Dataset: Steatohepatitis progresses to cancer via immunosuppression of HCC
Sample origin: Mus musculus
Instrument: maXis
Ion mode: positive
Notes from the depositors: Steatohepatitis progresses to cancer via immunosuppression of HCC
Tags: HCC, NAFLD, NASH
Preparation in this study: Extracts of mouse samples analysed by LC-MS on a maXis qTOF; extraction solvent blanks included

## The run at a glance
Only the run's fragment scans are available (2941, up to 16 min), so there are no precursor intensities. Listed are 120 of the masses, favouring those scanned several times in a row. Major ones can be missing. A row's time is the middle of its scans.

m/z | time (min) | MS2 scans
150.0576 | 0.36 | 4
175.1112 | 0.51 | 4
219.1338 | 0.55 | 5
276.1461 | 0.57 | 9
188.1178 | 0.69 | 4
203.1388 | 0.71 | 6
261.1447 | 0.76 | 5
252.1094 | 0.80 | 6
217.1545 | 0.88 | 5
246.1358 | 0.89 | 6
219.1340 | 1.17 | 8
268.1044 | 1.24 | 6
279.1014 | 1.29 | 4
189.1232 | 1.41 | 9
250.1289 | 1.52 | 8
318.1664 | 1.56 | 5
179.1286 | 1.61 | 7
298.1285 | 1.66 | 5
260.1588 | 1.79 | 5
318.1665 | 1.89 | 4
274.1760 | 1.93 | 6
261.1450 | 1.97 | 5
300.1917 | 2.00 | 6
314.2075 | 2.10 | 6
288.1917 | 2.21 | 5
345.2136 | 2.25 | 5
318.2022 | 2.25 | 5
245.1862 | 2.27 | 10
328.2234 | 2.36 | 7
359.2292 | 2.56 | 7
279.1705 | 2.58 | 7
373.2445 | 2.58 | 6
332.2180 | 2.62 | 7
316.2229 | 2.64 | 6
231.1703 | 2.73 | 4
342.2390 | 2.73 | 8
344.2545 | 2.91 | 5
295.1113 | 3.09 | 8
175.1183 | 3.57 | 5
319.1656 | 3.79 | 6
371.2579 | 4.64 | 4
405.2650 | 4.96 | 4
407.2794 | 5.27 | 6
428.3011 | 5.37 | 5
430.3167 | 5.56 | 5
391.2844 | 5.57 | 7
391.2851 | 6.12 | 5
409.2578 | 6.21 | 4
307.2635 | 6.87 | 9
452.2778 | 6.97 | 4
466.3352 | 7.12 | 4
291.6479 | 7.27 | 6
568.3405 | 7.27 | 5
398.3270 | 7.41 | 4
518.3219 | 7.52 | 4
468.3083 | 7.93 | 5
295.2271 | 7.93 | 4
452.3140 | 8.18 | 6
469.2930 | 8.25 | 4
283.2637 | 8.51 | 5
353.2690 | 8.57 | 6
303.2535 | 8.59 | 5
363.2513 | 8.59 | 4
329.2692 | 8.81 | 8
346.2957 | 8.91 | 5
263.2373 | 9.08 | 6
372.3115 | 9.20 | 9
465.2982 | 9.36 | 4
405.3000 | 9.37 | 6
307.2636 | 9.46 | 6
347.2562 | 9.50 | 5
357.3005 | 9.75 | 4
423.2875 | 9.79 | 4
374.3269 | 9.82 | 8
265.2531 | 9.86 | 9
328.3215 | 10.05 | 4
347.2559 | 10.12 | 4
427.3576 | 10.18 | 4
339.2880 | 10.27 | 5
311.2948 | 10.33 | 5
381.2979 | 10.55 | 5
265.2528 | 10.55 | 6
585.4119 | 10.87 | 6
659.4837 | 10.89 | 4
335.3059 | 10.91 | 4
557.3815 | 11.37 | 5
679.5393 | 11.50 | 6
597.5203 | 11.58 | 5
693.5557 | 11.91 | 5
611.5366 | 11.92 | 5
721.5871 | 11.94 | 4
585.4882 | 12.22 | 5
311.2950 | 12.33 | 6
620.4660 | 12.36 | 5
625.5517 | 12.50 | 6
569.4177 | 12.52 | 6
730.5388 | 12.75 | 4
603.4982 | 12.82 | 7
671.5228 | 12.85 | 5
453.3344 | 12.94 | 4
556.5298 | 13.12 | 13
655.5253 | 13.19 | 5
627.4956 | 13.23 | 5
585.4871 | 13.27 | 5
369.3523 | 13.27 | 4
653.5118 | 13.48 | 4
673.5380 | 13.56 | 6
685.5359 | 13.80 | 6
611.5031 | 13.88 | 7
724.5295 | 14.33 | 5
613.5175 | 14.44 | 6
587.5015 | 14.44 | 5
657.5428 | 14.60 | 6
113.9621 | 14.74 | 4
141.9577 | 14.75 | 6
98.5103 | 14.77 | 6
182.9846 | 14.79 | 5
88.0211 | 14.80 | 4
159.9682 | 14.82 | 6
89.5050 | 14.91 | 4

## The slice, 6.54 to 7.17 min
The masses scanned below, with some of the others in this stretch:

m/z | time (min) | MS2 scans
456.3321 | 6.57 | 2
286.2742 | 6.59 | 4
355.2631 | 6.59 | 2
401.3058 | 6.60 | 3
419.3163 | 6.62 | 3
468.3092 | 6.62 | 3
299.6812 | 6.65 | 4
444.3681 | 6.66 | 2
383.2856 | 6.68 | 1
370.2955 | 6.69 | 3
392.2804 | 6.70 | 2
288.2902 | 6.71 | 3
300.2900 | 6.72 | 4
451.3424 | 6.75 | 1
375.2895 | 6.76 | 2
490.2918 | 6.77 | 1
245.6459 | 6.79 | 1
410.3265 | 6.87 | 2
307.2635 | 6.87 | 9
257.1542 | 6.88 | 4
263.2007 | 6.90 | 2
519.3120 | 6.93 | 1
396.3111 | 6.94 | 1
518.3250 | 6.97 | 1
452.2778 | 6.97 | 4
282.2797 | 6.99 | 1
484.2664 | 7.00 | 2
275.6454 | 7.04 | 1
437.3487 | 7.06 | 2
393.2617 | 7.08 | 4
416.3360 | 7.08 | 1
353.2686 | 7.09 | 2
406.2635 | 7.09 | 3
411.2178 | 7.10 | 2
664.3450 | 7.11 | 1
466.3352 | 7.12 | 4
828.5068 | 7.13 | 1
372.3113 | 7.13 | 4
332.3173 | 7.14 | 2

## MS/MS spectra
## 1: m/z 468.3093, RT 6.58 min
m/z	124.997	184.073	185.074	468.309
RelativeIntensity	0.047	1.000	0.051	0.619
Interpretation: The ion is C22H47NO7P+.
Peak assignments:
  184.073 = C5H15NO4P+
  468.309 = C22H47NO7P+ precursor

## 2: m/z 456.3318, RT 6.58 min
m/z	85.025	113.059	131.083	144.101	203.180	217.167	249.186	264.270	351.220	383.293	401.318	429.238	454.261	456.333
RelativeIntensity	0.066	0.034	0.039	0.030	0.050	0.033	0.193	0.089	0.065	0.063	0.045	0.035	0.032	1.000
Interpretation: By mass alone: 144.101 C7H14NO2+.

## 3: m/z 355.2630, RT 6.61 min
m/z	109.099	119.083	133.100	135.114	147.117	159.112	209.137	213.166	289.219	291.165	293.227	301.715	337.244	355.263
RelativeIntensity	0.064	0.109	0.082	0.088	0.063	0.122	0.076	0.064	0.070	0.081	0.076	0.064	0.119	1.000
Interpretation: Ion formula probably C24H35O2+.

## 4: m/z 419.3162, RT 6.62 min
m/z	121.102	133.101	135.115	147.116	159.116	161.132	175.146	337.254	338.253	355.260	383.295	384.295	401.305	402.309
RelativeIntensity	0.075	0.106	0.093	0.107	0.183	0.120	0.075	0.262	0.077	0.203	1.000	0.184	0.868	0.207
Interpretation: The ion is C26H43O4+. A better scan would help confirm this.

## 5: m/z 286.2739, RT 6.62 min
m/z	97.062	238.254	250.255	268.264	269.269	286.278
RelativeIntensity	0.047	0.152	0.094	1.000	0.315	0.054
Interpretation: The ion is C17H36NO2+. A better scan would help confirm this.

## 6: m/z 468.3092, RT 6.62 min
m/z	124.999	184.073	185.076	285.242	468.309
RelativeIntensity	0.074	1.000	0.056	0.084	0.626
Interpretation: The ion is C22H47NO7P+.
Peak assignments:
  124.999 = C2H6O4P+
  184.073 = C5H15NO4P+
  285.242 = C17H33O3+ (loss of C5H14NO4P)
  468.309 = C22H47NO7P+ precursor

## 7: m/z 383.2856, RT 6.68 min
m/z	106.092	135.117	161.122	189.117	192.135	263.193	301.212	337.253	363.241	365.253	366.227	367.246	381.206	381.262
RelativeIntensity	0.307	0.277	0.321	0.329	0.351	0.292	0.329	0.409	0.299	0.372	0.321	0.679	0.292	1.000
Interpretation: By mass alone: 135.117 C10H15+.

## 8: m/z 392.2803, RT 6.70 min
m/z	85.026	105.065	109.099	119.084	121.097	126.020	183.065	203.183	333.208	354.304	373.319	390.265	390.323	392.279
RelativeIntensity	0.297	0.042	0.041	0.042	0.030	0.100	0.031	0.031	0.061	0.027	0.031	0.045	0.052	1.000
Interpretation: Ion formula probably C23H38NO4+.

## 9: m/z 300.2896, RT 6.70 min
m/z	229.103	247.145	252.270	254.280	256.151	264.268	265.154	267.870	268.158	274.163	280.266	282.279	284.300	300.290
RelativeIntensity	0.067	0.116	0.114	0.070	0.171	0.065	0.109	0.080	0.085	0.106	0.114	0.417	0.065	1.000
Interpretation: The ion is C18H38NO2+.

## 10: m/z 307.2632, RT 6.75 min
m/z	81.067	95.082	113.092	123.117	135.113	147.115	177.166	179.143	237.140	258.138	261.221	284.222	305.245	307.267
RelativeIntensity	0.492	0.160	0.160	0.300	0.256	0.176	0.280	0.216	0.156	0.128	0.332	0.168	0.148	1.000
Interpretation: By mass alone: 123.117 C9H15+.

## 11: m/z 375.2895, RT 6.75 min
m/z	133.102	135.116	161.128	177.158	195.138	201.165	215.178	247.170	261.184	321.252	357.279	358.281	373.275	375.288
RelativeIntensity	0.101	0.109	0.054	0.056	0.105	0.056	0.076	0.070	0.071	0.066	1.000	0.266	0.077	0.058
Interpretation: The ion is C24H39O3+.
Peak assignments:
  135.116 = C10H15+
  215.178 = C16H23+ (loss of C8H16O3)
  261.184 = C17H25O2+ (loss of C7H14O)
  357.279 = C24H37O2+ (loss of H2O)
  375.288 = C24H39O3+ precursor

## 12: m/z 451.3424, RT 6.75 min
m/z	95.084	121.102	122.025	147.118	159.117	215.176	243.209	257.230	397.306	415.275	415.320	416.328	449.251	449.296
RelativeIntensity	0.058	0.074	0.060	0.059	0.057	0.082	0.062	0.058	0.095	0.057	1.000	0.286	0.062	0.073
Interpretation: C27H47O5+; most likely C27H46O5 as [M+H]+. No structure assigned.
Peak assignments:
  159.117 = C12H15+
  243.209 = C18H27+
  415.320 = C27H43O3+ (loss of 2 H2O)
  416.328 = C27H44O3+•

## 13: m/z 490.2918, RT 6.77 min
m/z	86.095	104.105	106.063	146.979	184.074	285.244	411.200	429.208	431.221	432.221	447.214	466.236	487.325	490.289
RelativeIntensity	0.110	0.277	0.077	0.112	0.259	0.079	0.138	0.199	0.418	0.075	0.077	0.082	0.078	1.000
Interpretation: Ion formula probably C22H46NNaO7P+.

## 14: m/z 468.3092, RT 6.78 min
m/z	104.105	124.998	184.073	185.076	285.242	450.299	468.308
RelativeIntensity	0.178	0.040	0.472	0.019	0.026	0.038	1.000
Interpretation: Lipid: LPC 14:0 (C22H46NO7P, [M+H]+).
Peak assignments:
  184.073 = C5H15NO4P+
  285.242 = C17H33O3+ (loss of C5H14NO4P)
  468.308 = C22H47NO7P+ precursor

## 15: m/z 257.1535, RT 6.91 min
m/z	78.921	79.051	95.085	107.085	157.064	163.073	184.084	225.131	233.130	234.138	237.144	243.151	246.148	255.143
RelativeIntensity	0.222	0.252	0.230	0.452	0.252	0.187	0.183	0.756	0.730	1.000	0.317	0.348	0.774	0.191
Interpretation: By mass alone: 107.085 C8H11+, 95.085 C7H11+.

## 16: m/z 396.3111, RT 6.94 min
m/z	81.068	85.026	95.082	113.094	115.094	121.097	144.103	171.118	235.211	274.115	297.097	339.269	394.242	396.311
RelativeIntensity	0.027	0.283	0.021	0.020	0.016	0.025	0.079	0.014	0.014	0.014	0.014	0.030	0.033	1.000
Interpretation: The ion is C23H42NO4+.

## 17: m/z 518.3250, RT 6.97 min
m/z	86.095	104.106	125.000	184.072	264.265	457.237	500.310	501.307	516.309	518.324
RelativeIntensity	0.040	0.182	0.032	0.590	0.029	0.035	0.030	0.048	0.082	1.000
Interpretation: Fragments are those of a lysophosphatidylcholine. Mass fits LPC 18:3, C26H48NO7P, as [M+H]+. Double-bond position and branching are not determined.
Peak assignments:
  104.106 = C5H14NO+
  125.000 = C2H6O4P+
  184.072 = C5H15NO4P+
  500.310 = C26H47NO6P+ (loss of H2O)
  518.324 = C26H49NO7P+ precursor

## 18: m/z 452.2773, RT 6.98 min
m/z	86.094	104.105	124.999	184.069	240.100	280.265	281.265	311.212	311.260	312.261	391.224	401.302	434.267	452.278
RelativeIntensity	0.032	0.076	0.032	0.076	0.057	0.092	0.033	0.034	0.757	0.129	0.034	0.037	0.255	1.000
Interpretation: The ion is C21H43NO7P+. A better scan would help confirm this.

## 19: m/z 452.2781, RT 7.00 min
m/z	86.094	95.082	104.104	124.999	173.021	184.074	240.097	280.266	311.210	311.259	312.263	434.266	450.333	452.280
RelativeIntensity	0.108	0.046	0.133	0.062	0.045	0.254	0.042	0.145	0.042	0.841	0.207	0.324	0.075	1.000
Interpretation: Precursor ion composition C21H43NO7P+; no structure assigned.
Peak assignments:
  124.999 = C2H6O4P+
  173.021 = C3H10O6P+
  434.266 = C21H41NO6P+ (loss of H2O)
  452.280 = C21H43NO7P+ precursor

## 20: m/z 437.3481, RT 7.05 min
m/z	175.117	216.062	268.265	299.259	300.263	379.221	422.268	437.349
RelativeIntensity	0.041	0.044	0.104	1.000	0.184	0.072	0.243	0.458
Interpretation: C24H45N4O3+; most likely C24H44N4O3 as [M+H]+. No structure assigned. A better scan would help confirm this.
Peak assignments:
  175.117 = C6H15N4O2+
  299.259 = C21H33N+•
  437.349 = C24H45N4O3+ precursor

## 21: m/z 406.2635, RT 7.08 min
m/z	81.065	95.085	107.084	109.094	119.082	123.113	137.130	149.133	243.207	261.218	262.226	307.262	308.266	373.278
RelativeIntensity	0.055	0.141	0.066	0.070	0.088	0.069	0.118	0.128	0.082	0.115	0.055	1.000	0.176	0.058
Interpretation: Ion formula probably C20H40NO5S+. A better scan would help confirm this.
Peak assignments:
  95.085 = C7H11+
  149.133 = C11H17+
  307.262 = C20H35O2+

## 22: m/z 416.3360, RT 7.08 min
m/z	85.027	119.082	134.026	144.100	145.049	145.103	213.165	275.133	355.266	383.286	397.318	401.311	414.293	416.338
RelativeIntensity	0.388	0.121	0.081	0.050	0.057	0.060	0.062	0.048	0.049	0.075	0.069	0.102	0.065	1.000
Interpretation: Ion formula probably C23H46NO5+. A better scan would help confirm this.

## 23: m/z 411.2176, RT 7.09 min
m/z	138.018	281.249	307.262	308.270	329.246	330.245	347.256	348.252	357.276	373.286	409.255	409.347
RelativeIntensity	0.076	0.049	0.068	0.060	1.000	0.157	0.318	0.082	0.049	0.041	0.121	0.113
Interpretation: Ion formula probably C20H36NaO5S+. A better scan would help confirm this.

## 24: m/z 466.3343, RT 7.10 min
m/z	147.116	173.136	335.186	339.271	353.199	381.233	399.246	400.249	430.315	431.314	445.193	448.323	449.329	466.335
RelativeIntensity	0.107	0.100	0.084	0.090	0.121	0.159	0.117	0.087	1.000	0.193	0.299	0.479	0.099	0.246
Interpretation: C27H48NO3S+; most likely C27H47NO3S as [M+H]+. No structure assigned.

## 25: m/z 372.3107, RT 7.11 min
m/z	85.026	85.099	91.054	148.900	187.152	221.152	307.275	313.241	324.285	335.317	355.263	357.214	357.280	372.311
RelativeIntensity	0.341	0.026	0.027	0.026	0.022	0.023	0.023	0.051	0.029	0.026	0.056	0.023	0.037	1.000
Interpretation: The ion is C21H42NO4+.

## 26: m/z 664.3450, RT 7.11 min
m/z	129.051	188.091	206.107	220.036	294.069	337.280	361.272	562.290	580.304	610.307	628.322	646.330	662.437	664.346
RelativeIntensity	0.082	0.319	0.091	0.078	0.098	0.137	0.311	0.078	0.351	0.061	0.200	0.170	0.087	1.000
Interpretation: Ion formula probably C31H55NO12P+. A better scan would help confirm this.
Peak assignments:
  188.091 = C8H14NO4+
  220.036 = C7H11NO5P+
  361.272 = C23H37O3+
  562.290 = C30H45NO7P+
  610.307 = C28H51O12P+•
  628.322 = C31H51NO10P+ (loss of 2 H2O)
  646.330 = C31H53NO11P+ (loss of H2O)
  664.346 = C31H55NO12P+ precursor

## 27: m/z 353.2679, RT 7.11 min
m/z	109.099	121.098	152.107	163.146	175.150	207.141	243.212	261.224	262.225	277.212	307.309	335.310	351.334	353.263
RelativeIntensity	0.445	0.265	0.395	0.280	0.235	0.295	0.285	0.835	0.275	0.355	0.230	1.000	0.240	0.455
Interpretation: The ion is C21H37O4+. A better scan would help confirm this. Some main peaks are unassigned, so the spectrum may be mixed.

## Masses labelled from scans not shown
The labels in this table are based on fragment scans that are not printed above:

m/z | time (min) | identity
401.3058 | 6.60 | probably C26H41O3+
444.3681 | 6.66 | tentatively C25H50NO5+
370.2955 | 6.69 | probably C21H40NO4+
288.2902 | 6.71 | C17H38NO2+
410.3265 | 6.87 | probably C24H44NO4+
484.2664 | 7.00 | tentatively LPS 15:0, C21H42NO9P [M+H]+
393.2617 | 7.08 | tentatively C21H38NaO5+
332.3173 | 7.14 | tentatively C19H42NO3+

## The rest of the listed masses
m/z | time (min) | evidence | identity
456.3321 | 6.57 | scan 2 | unknown
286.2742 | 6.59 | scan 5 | probably C17H36NO2+
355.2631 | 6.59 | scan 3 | tentatively C24H35O2+
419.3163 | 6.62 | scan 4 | probably C26H43O4+
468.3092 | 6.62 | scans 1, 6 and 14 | LPC 14:0, C22H46NO7P [M+H]+
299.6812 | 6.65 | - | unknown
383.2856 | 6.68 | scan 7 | unknown
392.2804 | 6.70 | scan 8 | tentatively C23H38NO4+
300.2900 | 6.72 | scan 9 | probably C18H38NO2+
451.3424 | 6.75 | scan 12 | probably C27H46O5 [M+H]+
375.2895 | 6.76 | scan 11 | C24H39O3+
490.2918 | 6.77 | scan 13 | tentatively C22H46NNaO7P+
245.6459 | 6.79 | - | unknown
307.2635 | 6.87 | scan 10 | unknown
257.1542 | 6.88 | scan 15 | unknown
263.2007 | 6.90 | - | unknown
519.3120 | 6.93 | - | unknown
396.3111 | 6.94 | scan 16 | probably C23H42NO4+
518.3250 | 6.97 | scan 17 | LPC 18:3, C26H48NO7P [M+H]+
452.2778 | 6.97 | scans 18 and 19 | probably C21H43NO7P+
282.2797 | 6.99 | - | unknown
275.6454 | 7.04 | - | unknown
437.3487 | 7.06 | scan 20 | probably C24H44N4O3 [M+H]+
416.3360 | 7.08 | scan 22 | tentatively C23H46NO5+
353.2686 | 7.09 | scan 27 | probably C21H37O4+ (the spectrum may be mixed)
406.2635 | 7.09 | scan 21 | tentatively C20H40NO5S+
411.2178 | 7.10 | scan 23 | tentatively C20H36NaO5S+
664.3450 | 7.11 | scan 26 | tentatively C31H55NO12P+
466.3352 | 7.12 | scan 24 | probably C27H47NO3S [M+H]+
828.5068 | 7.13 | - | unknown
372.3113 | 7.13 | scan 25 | probably C21H42NO4+